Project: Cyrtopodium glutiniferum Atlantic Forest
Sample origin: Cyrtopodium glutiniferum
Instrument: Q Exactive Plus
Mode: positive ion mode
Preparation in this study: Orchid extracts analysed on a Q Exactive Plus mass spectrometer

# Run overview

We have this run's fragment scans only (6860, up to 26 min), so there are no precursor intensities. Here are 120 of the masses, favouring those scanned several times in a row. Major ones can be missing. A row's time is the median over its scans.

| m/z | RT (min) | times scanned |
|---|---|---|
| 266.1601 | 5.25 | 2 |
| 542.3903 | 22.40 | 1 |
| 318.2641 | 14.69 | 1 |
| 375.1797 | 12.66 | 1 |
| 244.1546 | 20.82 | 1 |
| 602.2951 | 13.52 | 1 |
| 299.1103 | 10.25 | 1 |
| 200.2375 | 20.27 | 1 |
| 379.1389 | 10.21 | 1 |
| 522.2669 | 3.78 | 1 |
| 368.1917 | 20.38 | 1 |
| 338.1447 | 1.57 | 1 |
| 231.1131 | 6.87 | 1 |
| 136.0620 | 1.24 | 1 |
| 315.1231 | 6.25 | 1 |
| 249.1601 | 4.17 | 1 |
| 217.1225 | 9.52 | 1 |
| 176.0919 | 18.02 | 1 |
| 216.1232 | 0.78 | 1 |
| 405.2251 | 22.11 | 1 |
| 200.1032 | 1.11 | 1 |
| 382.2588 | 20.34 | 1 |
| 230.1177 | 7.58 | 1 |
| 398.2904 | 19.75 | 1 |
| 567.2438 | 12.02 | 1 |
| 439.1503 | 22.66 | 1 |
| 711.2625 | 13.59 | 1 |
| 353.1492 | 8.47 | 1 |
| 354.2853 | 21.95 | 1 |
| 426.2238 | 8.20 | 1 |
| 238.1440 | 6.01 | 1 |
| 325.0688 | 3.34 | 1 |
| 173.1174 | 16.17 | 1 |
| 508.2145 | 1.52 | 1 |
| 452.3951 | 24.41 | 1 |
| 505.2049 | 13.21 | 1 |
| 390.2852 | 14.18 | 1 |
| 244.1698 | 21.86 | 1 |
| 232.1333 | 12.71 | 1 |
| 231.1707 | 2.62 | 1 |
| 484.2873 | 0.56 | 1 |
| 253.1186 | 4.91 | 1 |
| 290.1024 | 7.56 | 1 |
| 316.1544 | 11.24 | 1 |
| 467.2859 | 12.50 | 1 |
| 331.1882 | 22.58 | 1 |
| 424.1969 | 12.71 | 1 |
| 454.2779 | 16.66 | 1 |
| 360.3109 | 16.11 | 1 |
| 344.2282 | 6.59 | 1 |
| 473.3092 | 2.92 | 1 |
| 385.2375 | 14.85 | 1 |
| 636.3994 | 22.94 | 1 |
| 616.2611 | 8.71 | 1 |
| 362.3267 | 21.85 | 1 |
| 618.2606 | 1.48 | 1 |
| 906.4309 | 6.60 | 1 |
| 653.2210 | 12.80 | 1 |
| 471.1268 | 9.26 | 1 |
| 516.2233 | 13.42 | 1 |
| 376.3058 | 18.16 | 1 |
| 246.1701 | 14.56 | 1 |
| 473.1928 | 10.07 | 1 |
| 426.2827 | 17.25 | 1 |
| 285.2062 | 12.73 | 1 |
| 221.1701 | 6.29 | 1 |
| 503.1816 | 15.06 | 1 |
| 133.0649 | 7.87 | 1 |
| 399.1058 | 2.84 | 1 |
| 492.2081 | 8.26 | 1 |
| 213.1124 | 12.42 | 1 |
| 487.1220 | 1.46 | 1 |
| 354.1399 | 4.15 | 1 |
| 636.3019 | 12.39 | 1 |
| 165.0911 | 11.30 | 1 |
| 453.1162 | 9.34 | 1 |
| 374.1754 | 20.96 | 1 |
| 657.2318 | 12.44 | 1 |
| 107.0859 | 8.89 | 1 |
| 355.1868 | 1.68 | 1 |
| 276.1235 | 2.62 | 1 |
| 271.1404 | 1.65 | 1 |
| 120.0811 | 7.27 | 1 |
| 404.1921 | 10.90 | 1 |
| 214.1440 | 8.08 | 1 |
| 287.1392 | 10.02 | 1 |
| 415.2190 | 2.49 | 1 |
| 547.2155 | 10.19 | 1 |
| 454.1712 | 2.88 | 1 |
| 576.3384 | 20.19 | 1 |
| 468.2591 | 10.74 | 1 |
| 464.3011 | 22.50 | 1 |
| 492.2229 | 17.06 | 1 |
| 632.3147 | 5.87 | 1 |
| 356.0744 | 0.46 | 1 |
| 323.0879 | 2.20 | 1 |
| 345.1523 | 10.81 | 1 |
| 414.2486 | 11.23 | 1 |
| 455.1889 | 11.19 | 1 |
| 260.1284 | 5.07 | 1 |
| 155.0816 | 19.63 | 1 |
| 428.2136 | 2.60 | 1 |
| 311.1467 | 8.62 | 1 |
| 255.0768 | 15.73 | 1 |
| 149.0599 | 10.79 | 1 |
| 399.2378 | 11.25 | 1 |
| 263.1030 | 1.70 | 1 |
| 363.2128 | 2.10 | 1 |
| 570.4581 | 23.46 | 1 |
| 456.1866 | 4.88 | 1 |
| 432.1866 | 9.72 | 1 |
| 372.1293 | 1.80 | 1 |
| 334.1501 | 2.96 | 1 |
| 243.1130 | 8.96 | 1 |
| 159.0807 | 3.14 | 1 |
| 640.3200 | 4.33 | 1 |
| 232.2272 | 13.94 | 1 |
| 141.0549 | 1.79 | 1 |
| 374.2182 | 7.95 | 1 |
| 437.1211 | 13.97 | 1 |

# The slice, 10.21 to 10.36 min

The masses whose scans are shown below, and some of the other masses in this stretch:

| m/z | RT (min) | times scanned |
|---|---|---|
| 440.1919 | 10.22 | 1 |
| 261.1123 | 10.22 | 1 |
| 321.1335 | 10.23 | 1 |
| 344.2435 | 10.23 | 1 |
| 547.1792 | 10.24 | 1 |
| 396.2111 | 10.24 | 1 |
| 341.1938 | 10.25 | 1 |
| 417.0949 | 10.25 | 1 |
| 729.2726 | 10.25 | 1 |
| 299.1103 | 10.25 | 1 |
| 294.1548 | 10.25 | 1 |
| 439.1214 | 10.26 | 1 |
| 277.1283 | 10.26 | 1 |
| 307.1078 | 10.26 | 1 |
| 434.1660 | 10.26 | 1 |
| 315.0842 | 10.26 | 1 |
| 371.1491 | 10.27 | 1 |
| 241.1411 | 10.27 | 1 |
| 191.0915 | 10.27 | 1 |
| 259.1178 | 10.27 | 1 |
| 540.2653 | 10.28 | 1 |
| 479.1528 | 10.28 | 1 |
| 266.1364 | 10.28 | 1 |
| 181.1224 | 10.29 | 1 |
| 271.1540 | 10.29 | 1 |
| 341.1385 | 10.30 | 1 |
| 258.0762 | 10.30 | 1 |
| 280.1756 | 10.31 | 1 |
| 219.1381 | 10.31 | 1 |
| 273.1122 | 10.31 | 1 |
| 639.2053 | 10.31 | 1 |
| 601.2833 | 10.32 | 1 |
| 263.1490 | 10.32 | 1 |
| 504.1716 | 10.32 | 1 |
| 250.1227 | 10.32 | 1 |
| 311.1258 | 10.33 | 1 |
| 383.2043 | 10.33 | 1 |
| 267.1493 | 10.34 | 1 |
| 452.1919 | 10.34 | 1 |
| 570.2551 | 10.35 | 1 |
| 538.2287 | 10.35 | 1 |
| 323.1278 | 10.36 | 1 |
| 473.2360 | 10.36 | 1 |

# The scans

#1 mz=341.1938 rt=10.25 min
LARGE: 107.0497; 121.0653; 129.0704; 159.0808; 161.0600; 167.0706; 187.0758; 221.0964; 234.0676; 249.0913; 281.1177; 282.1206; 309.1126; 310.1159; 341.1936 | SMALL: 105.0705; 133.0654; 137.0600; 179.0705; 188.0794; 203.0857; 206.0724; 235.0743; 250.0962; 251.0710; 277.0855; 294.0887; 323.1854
Probably not a sample metabolite as such: calcium adduct ion, CaC16H33N2OS+.

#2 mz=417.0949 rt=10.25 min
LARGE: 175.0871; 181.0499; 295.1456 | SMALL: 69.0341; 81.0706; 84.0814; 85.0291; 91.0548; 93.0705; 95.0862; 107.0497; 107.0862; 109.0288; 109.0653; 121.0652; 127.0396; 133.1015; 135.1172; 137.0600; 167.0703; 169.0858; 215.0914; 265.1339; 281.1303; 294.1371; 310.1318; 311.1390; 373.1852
Low-mass fragments fit 135.1172 C10H15+, 133.1015 C10H13+, 127.0396 C6H7O3+, 121.0652 C8H9O+, 109.0653 C7H9O+, 109.0288 C6H5O2+, 107.0862 C8H11+, 107.0497 C7H7O+, 95.0862 C7H11+, 93.0705 C7H9+, 91.0548 C7H7+, 85.0291 C4H5O2+, 84.0814 C5H10N+, 81.0706 C6H9+, 69.0341 C4H5O+. Formula candidates: C20H21N2O4S2+, score 0.11.

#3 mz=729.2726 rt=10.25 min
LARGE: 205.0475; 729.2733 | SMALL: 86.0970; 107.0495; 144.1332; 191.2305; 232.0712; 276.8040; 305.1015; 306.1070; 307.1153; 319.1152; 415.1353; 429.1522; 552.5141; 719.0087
Low-mass fragments fit 107.0495 C7H7O+, 86.0970 C5H12N+.

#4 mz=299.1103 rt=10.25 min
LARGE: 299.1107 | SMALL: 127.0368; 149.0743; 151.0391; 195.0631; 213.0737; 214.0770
[M+Na]+ of C12H20O7, probably 3R-[3R-(3R-Hydroxybutyryloxy)-butyryloxy)buteric acid, CC(O)CC(=O)OC(C)CC(=O)OC(C)CC(=O)O.
Structure candidates for C12H20O7 [M+Na]+, most likely first:
- 3R-[3R-(3R-Hydroxybutyryloxy)-butyryloxy)buteric acid, CC(O)CC(=O)OC(C)CC(=O)OC(C)CC(=O)O (70%)
- something else (30%)
Peaks:
- m/z 127.0368 C4H8NaO3+ loss of C8H12O4
- m/z 151.0391 C8H7O3+
- m/z 195.0631 C8H12NaO4+ loss of C4H8O3
- m/z 213.0737 C8H14NaO5+ loss of C4H6O2
- m/z 299.1107 precursor

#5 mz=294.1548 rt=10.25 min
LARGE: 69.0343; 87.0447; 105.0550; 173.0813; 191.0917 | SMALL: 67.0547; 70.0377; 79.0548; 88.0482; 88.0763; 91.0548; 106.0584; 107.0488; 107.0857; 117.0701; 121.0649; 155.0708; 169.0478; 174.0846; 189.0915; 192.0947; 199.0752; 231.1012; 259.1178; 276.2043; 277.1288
Appears at about the same time as scan 4, and together they fit one molecule, C12H20O7, as [M+Na]+ there and [M+NH4]+ here. [M+NH4]+ of C12H20O7, probably 3R-[3R-(3R-Hydroxybutyryloxy)-butyryloxy)buteric acid, CC(O)CC(=O)OC(C)CC(=O)OC(C)CC(=O)O.
Structure candidates for C12H20O7 [M+NH4]+, most likely first:
- 3R-[3R-(3R-Hydroxybutyryloxy)-butyryloxy)buteric acid, CC(O)CC(=O)OC(C)CC(=O)OC(C)CC(=O)O (71%)
- 2-[3-(4-hydroxybutanoyloxy)butanoyloxy]butanoic acid, CCC(OC(=O)CC(C)OC(=O)CCCO)C(=O)O (4%)
- something else (25%)
Peaks:
- m/z 69.0343 C4H5O+
- m/z 87.0447 C4H7O2+
- m/z 105.0550 C4H9O3+ loss of C8H15NO4
- m/z 155.0708 C8H11O3+
- m/z 173.0813 C8H13O4+ loss of C4H11NO3
- m/z 191.0917 C8H15O5+ loss of C4H9NO2
- m/z 259.1178 C12H19O6+ loss of H2O + NH3
- m/z 277.1288 C12H21O7+ loss of NH3

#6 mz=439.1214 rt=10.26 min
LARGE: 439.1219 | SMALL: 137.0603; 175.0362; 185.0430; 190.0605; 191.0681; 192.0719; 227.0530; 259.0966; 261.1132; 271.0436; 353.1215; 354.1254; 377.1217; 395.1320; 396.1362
C18H24NaO11+; most likely C18H24O11 as [M+Na]+. No structure assigned.
Structure candidates for C18H24O11 [M+Na]+, most likely first:
- COc1cc(C)cc(OC)c1OC1OC(COC(=O)CC(=O)O)C(O)C(O)C1O (in silico) (15%)
- COc1cc(CCO)ccc1OC1OC(COC(=O)CC(=O)O)C(O)C(O)C1O (in silico) (3%)
- something else (82%)
Peaks:
- m/z 137.0603 C8H9O2+
- m/z 185.0430 C6H10NaO5+
- m/z 190.0605 C9H11NaO3+•
- m/z 191.0681 C9H12NaO3+
- m/z 227.0530 C8H12NaO6+
- m/z 261.1132 C15H17O4+ loss of C3H7NaO7
- m/z 271.0436 C9H12NaO8+ loss of C9H12O3
- m/z 353.1215 C15H22NaO8+ loss of C3H2O3
- m/z 395.1320 C17H24NaO9+ loss of CO2
- m/z 439.1219 precursor

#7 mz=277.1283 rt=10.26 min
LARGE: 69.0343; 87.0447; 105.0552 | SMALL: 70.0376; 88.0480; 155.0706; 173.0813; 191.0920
Appears at about the same time as scan 4, and together they fit one molecule, C12H20O7, as [M+Na]+ there and [M+H]+ here. [M+H]+ of C12H20O7, probably 3R-[3R-(3R-Hydroxybutyryloxy)-butyryloxy)buteric acid, CC(O)CC(=O)OC(C)CC(=O)OC(C)CC(=O)O. Class: Carboxylic acids and derivatives.
Structure candidates for C12H20O7 [M+H]+, most likely first:
- 3R-[3R-(3R-Hydroxybutyryloxy)-butyryloxy)buteric acid, CC(O)CC(=O)OC(C)CC(=O)OC(C)CC(=O)O (76%)
- something else (24%)
Peaks:
- m/z 69.0343 C4H5O+
- m/z 87.0447 C4H7O2+ loss of C8H14O5
- m/z 105.0552 C4H9O3+ loss of C8H12O4
- m/z 155.0706 C8H11O3+ loss of C4H10O4
- m/z 173.0813 C8H13O4+ loss of C4H8O3
- m/z 191.0920 C8H15O5+ loss of C4H6O2

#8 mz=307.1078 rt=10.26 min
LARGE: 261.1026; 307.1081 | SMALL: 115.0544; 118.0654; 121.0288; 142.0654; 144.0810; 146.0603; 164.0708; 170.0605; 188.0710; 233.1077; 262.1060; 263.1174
C18H15N2O3+; most likely C18H14N2O3 as [M+H]+. No structure assigned.
Peaks:
- m/z 142.0654 C10H8N+ loss of C8H7NO3
- m/z 146.0603 C9H8NO+ loss of C9H7NO2
- m/z 261.1026 C17H13N2O+ loss of CH2O2
- m/z 307.1081 precursor

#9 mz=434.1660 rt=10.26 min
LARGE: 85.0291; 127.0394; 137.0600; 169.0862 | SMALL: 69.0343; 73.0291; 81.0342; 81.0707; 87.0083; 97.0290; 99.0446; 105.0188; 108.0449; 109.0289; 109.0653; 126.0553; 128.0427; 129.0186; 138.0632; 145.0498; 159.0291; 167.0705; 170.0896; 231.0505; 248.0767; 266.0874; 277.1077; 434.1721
Elutes with scan 6, and together they fit one molecule, C18H24O11, as [M+Na]+ there and [M+NH4]+ here. So this ion is probably C18H28NO11+.
Peaks:
- m/z 69.0343 C4H5O+
- m/z 73.0291 C3H5O2+
- m/z 81.0342 C5H5O+
- m/z 85.0291 C4H5O2+
- m/z 87.0083 C3H3O3+
- m/z 97.0290 C5H5O2+
- m/z 99.0446 C5H7O2+
- m/z 105.0188 C3H5O4+
- m/z 109.0289 C6H5O2+
- m/z 109.0653 C7H9O+
- m/z 127.0394 C6H7O3+
- m/z 137.0600 C8H9O2+
- m/z 145.0498 C6H9O4+
- m/z 159.0291 C6H7O5+
- m/z 169.0862 C9H13O3+
- m/z 231.0505 C9H11O7+
- m/z 248.0767 C9H14NO7+ loss of C9H14O4
- m/z 266.0874 C9H16NO8+ loss of C9H12O3
- m/z 434.1721 precursor

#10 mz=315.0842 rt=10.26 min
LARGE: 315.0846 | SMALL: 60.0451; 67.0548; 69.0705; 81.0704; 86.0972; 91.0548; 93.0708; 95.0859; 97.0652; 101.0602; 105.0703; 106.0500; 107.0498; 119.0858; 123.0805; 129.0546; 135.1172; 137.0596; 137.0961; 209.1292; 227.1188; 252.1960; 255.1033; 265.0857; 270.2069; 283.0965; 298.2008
Elutes with scan 4, and together they fit one molecule, C12H20O7, as [M+Na]+ there and [M+K]+ here. Without that clue: Low-mass fragments fit 123.0805 C8H11O+, 119.0858 C9H11+, 107.0498 C7H7O+, 106.0500 C3H8NO3+, 105.0703 C8H9+, 101.0602 C5H9O2+, 97.0652 C6H9O+, 95.0859 C7H11+, 93.0708 C7H9+, 91.0548 C7H7+, 86.0972 C5H12N+, 81.0704 C6H9+, 69.0705 C5H9+, 67.0548 C5H7+, 60.0451 C2H6NO+.

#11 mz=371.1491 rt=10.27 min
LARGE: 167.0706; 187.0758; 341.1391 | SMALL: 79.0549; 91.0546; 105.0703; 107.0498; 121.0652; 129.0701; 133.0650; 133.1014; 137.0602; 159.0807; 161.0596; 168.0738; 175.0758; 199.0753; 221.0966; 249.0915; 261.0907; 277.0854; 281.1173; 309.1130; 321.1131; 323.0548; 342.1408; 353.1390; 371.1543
Ion formula probably C21H23O6+.
Structure candidates for C21H24O7 [M+H-H2O]+, most likely first:
- Simulanol, COc1cc(C2Oc3c(OC)cc(C=CCO)cc3C2CO)cc(OC)c1O (20%)
- something else (80%)
Peaks:
- m/z 79.0549 C6H7+
- m/z 91.0546 C7H7+
- m/z 105.0703 C8H9+
- m/z 107.0498 C7H7O+
- m/z 121.0652 C8H9O+
- m/z 129.0701 C10H9+
- m/z 133.0650 C9H9O+
- m/z 133.1014 C10H13+
- m/z 137.0602 C8H9O2+
- m/z 159.0807 C11H11O+
- m/z 161.0596 C10H9O2+
- m/z 167.0706 C9H11O3+
- m/z 175.0758 C11H11O2+ loss of C10H12O4
- m/z 187.0758 C12H11O2+ loss of C9H12O4
- m/z 199.0753 C13H11O2+ loss of C8H12O4
- m/z 221.0966 C16H13O+ loss of C5H10O5
- m/z 249.0915 C17H13O2+ loss of C4H10O4
- m/z 309.1130 C19H17O4+ loss of C2H6O2
- m/z 321.1131 C20H17O4+
- m/z 341.1391 C20H21O5+ loss of CH2O
- m/z 353.1390 C21H21O5+ loss of H2O
- m/z 371.1543 precursor

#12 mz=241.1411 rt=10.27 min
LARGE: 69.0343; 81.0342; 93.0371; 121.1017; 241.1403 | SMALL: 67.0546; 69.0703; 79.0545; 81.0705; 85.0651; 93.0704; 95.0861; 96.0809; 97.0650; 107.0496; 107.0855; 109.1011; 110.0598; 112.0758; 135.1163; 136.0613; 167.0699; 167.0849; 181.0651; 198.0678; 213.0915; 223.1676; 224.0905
Low-mass fragments fit 96.0809 C6H10N+, 85.0651 C5H9O+, 69.0703 C5H9+.

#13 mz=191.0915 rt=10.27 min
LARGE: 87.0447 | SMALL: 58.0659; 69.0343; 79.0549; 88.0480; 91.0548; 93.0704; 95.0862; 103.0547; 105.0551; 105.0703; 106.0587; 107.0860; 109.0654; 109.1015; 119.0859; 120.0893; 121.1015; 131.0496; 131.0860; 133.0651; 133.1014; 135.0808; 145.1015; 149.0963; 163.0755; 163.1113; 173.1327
C8H15O5+; most likely C8H14O5 as [M+H]+. No structure assigned.
Peaks:
- m/z 69.0343 C4H5O+ loss of C4H10O4
- m/z 87.0447 C4H7O2+ loss of C4H8O3
- m/z 91.0548 C7H7+
- m/z 105.0551 C4H9O3+ loss of C4H6O2

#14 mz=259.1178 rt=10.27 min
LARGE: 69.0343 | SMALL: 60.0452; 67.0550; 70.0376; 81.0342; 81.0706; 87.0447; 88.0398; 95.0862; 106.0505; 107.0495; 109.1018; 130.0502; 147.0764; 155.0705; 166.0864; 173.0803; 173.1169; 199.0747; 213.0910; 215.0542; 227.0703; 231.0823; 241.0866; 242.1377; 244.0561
Ion formula probably C12H19O6+.
Structure candidates for C12H18O6 [M+H]+, most likely first:
- CC=CC(=O)OCC(O)C(O)COC(=O)C=CC (20%)
- C=C(C)C(=O)OCC(O)C(O)COC(=O)C(=C)C (6%)
- something else (74%)
Peaks:
- m/z 67.0550 C5H7+ loss of C7H12O6
- m/z 69.0343 C4H5O+ loss of C8H14O5
- m/z 87.0447 C4H7O2+ loss of C8H12O4
- m/z 109.1018 C8H13+ loss of C4H6O6
- m/z 155.0705 C8H11O3+ loss of C4H8O3

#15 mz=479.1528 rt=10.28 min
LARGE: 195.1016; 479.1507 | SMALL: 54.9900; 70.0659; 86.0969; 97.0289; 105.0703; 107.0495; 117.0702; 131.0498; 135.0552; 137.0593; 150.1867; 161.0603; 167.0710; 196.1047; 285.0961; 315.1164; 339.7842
Low-mass fragments fit 167.0710 C9H11O3+, 117.0702 C9H9+, 107.0495 C7H7O+, 105.0703 C8H9+, 97.0289 C5H5O2+, 86.0969 C5H12N+, 70.0659 C4H8N+.

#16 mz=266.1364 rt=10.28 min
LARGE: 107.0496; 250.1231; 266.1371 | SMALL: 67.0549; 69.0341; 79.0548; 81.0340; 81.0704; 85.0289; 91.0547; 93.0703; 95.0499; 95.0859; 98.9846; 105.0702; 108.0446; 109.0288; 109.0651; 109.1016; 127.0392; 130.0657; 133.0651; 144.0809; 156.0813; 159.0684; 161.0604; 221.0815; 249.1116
Ion formula probably C12H21NNaO4+. This ion alone may not settle the call.

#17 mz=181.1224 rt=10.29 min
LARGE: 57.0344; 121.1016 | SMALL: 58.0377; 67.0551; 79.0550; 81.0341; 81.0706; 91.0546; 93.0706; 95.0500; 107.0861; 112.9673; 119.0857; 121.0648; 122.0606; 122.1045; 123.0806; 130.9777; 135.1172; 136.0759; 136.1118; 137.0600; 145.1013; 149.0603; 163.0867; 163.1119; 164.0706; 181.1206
C11H17O2+; most likely C11H16O2 as [M+H]+. No structure assigned.
Peaks:
- m/z 57.0344 C3H5O+ loss of C8H12O
- m/z 67.0551 C5H7+ loss of C6H10O2
- m/z 79.0550 C6H7+ loss of C5H10O2
- m/z 81.0341 C5H5O+ loss of C6H12O
- m/z 81.0706 C6H9+ loss of C5H8O2
- m/z 91.0546 C7H7+ loss of C4H10O2
- m/z 93.0706 C7H9+ loss of C4H8O2
- m/z 95.0500 C6H7O+ loss of C5H10O
- m/z 107.0861 C8H11+ loss of C3H6O2
- m/z 119.0857 C9H11+ loss of C2H6O2
- m/z 121.0648 C8H9O+ loss of C3H8O
- m/z 121.1016 C9H13+ loss of C2H4O2
- m/z 123.0806 C8H11O+ loss of C3H6O
- m/z 135.1172 C10H15+ loss of CH2O2
- m/z 137.0600 C8H9O2+ loss of C3H8
- m/z 145.1013 C11H13+ loss of 2 H2O
- m/z 163.1119 C11H15O+ loss of H2O

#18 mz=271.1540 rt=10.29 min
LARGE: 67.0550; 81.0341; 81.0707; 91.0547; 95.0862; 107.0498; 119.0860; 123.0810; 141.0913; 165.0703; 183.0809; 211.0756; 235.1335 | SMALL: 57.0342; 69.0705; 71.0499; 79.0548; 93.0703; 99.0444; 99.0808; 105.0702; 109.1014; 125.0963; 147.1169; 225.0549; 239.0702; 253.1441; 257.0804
Ion formula probably C14H23O5+.
Peaks:
- m/z 57.0342 C3H5O+
- m/z 67.0550 C5H7+
- m/z 69.0705 C5H9+
- m/z 71.0499 C4H7O+
- m/z 79.0548 C6H7+ loss of C8H16O5
- m/z 81.0341 C5H5O+ loss of C9H18O4
- m/z 81.0707 C6H9+ loss of C8H14O5
- m/z 91.0547 C7H7+ loss of C7H16O5
- m/z 93.0703 C7H9+ loss of C7H14O5
- m/z 95.0862 C7H11+ loss of C7H12O5
- m/z 99.0444 C5H7O2+ loss of C9H16O3
- m/z 99.0808 C6H11O+ loss of C8H12O4
- m/z 105.0702 C8H9+ loss of C6H14O5
- m/z 107.0498 C7H7O+ loss of C7H16O4
- m/z 109.1014 C8H13+ loss of C6H10O5
- m/z 119.0860 C9H11+ loss of C5H12O5
- m/z 123.0810 C8H11O+ loss of C6H12O4
- m/z 125.0963 C8H13O+ loss of C6H10O4
- m/z 141.0913 C8H13O2+ loss of C6H10O3
- m/z 147.1169 C11H15+ loss of C3H8O5
- m/z 183.0809 C13H11O+
- m/z 235.1335 C14H19O3+ loss of 2 H2O
- m/z 253.1441 C14H21O4+ loss of H2O

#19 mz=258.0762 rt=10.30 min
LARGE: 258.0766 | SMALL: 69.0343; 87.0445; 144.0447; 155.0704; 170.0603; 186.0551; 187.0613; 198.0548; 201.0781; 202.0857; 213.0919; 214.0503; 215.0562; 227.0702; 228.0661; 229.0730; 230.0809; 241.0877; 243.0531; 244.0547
C14H12NO4+; most likely C14H11NO4 as [M+H]+. No structure assigned.
Structure candidates for C14H11NO4 [M+H]+, most likely first:
- 2,3-dimethoxy-9H-carbazole-1,4-dione, COC1=C(OC)C(=O)c2c([nH]c3ccccc23)C1=O (23%)
- 4-Demethoxymichigazone, COc1cc2nc3cc(CO)ccc3oc-2cc1=O (10%)
- 7-hydroxy-3-methoxy-6-methyl-9H-carbazole-1,4-dione, COC1=CC(=O)c2[nH]c3cc(O)c(C)cc3c2C1=O (3%)
- something else (64%)
Peaks:
- m/z 69.0343 C4H5O+ loss of C10H7NO3
- m/z 87.0445 C4H7O2+ loss of C10H5NO2
- m/z 144.0447 C9H6NO+ loss of C5H6O3
- m/z 170.0603 C11H8NO+ loss of C3H4O3
- m/z 186.0551 C11H8NO2+ loss of C3H4O2
- m/z 198.0548 C12H8NO2+ loss of C2H4O2
- m/z 214.0503 C12H8NO3+ loss of C2H4O
- m/z 228.0661 C13H10NO3+ loss of CH2O
- m/z 243.0531 C13H9NO4+•
- m/z 258.0766 precursor

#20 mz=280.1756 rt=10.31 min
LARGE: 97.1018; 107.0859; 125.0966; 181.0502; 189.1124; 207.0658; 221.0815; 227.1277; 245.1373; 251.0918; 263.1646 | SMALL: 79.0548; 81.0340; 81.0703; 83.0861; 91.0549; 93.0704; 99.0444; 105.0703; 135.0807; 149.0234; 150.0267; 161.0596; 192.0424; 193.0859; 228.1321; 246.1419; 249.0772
Composition C12H26NO6+; not identified further.
Peaks:
- m/z 79.0548 C6H7+
- m/z 81.0340 C5H5O+
- m/z 81.0703 C6H9+
- m/z 83.0861 C6H11+ loss of C6H15NO6
- m/z 91.0549 C7H7+
- m/z 93.0704 C7H9+
- m/z 97.1018 C7H13+ loss of C5H13NO6
- m/z 99.0444 C5H7O2+
- m/z 105.0703 C8H9+
- m/z 107.0859 C8H11+
- m/z 125.0966 C8H13O+
- m/z 135.0807 C9H11O+
- m/z 189.1124 C9H17O4+ loss of C3H9NO2

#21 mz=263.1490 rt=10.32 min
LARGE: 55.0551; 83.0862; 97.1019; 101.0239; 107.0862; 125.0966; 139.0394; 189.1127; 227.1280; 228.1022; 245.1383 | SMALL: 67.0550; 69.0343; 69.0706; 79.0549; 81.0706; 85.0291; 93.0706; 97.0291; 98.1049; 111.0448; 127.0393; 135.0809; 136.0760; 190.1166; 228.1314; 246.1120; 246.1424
[M+H]+ of C12H22O6. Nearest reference: MG 9:1;O2; the fit is partial. Only the carbons, unsaturation and extra oxygens of the chain are known. (monoacylglycerol).
Peaks:
- m/z 55.0551 C4H7+
- m/z 67.0550 C5H7+ loss of C7H16O6
- m/z 69.0343 C4H5O+ loss of C8H18O5
- m/z 69.0706 C5H9+ loss of C7H14O6
- m/z 79.0549 C6H7+
- m/z 81.0706 C6H9+ loss of C6H14O6
- m/z 83.0862 C6H11+ loss of C6H12O6
- m/z 93.0706 C7H9+
- m/z 97.1019 C7H13+ loss of C5H10O6
- m/z 107.0862 C8H11+
- m/z 125.0966 C8H13O+ loss of C4H10O5
- m/z 135.0809 C9H11O+
- m/z 189.1127 C9H17O4+ loss of C3H6O2
- m/z 227.1280 C12H19O4+ loss of 2 H2O

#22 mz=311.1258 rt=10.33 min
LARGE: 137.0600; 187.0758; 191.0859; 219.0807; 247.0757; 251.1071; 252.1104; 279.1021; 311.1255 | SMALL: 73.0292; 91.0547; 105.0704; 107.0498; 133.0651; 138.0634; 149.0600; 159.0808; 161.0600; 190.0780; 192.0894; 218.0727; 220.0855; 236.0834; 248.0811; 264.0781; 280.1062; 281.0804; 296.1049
Low-mass fragments fit 159.0808 C11H11O+, 107.0498 C7H7O+, 105.0704 C8H9+, 91.0547 C7H7+, 73.0292 C3H5O2+.

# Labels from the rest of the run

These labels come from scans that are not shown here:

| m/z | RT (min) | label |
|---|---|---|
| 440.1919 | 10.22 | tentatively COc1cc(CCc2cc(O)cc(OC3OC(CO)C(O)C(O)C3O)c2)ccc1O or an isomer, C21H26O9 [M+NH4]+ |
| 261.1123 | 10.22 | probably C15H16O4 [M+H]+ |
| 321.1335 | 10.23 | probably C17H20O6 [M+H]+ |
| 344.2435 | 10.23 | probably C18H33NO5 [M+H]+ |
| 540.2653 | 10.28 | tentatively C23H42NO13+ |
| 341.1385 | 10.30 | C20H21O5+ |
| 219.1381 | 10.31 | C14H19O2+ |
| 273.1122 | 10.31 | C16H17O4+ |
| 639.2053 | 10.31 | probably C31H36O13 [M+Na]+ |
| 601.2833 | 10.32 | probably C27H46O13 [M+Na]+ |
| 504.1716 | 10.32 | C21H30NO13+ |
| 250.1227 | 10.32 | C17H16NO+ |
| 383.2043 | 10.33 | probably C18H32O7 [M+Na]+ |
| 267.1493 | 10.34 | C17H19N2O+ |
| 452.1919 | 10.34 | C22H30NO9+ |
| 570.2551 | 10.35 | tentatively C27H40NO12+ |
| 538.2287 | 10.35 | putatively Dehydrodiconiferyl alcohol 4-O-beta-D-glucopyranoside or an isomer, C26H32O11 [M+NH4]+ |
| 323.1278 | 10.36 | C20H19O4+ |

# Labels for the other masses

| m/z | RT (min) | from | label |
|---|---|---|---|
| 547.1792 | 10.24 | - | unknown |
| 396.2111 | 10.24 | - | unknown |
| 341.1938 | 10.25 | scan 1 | probably a calcium adduct ion |
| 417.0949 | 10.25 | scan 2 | unknown |
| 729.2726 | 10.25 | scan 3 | unknown |
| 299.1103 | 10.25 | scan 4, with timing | probably [M+Na]+ of the molecule that gives 277.1283 (C12H20O7) |
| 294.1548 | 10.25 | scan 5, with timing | probably [M+NH4]+ of the molecule that gives 277.1283 (C12H20O7) |
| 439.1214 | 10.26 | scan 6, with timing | probably [M+Na]+ of the molecule that gives 434.1660 (C18H24O11) |
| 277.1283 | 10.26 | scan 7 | likely 3R-[3R-(3R-Hydroxybutyryloxy)-butyryloxy)buteric acid, C12H20O7 [M+H]+ |
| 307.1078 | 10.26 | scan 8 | probably C18H14N2O3 [M+H]+ |
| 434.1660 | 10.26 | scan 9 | probably C18H24O11 [M+NH4]+ |
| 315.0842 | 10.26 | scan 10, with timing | probably [M+K]+ of the molecule that gives 277.1283 (C12H20O7) |
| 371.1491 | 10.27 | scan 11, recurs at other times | tentatively C21H23O6+ (perhaps background, or a peak's tail) |
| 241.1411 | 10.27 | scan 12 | unknown |
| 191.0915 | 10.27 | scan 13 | probably C8H14O5 [M+H]+ |
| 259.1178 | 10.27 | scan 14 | tentatively C12H19O6+ |
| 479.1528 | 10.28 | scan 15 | unknown |
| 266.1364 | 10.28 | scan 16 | tentatively C12H21NNaO4+ |
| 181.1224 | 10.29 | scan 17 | probably C11H16O2 [M+H]+ |
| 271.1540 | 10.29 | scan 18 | tentatively C14H23O5+ |
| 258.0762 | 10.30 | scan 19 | probably C14H11NO4 [M+H]+ |
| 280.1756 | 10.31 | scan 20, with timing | probably [M+NH4]+ of the molecule that gives 263.1490 (tentatively MG 9:1;O2 or an isomer) |
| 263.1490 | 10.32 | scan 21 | tentatively MG 9:1;O2 or an isomer, C12H22O6 [M+H]+ |
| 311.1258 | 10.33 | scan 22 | unknown |
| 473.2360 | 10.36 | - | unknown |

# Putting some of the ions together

- At 10.26 min, 4 masses probably come from one molecule, likely 3R-[3R-(3R-Hydroxybutyryloxy)-butyryloxy)buteric acid (C12H20O7): 277.1283 [M+H]+, 299.1103 [M+Na]+, 294.1548 [M+NH4]+ and 315.0842 [M+K]+.
- At 10.26 min, 2 masses probably come from one molecule, C18H24O11: 434.1660 [M+NH4]+ and 439.1214 [M+Na]+.
- At 10.32 min, 2 masses probably come from one molecule, tentatively MG 9:1;O2 or an isomer (C12H22O6): 263.1490 [M+H]+ and 280.1756 [M+NH4]+.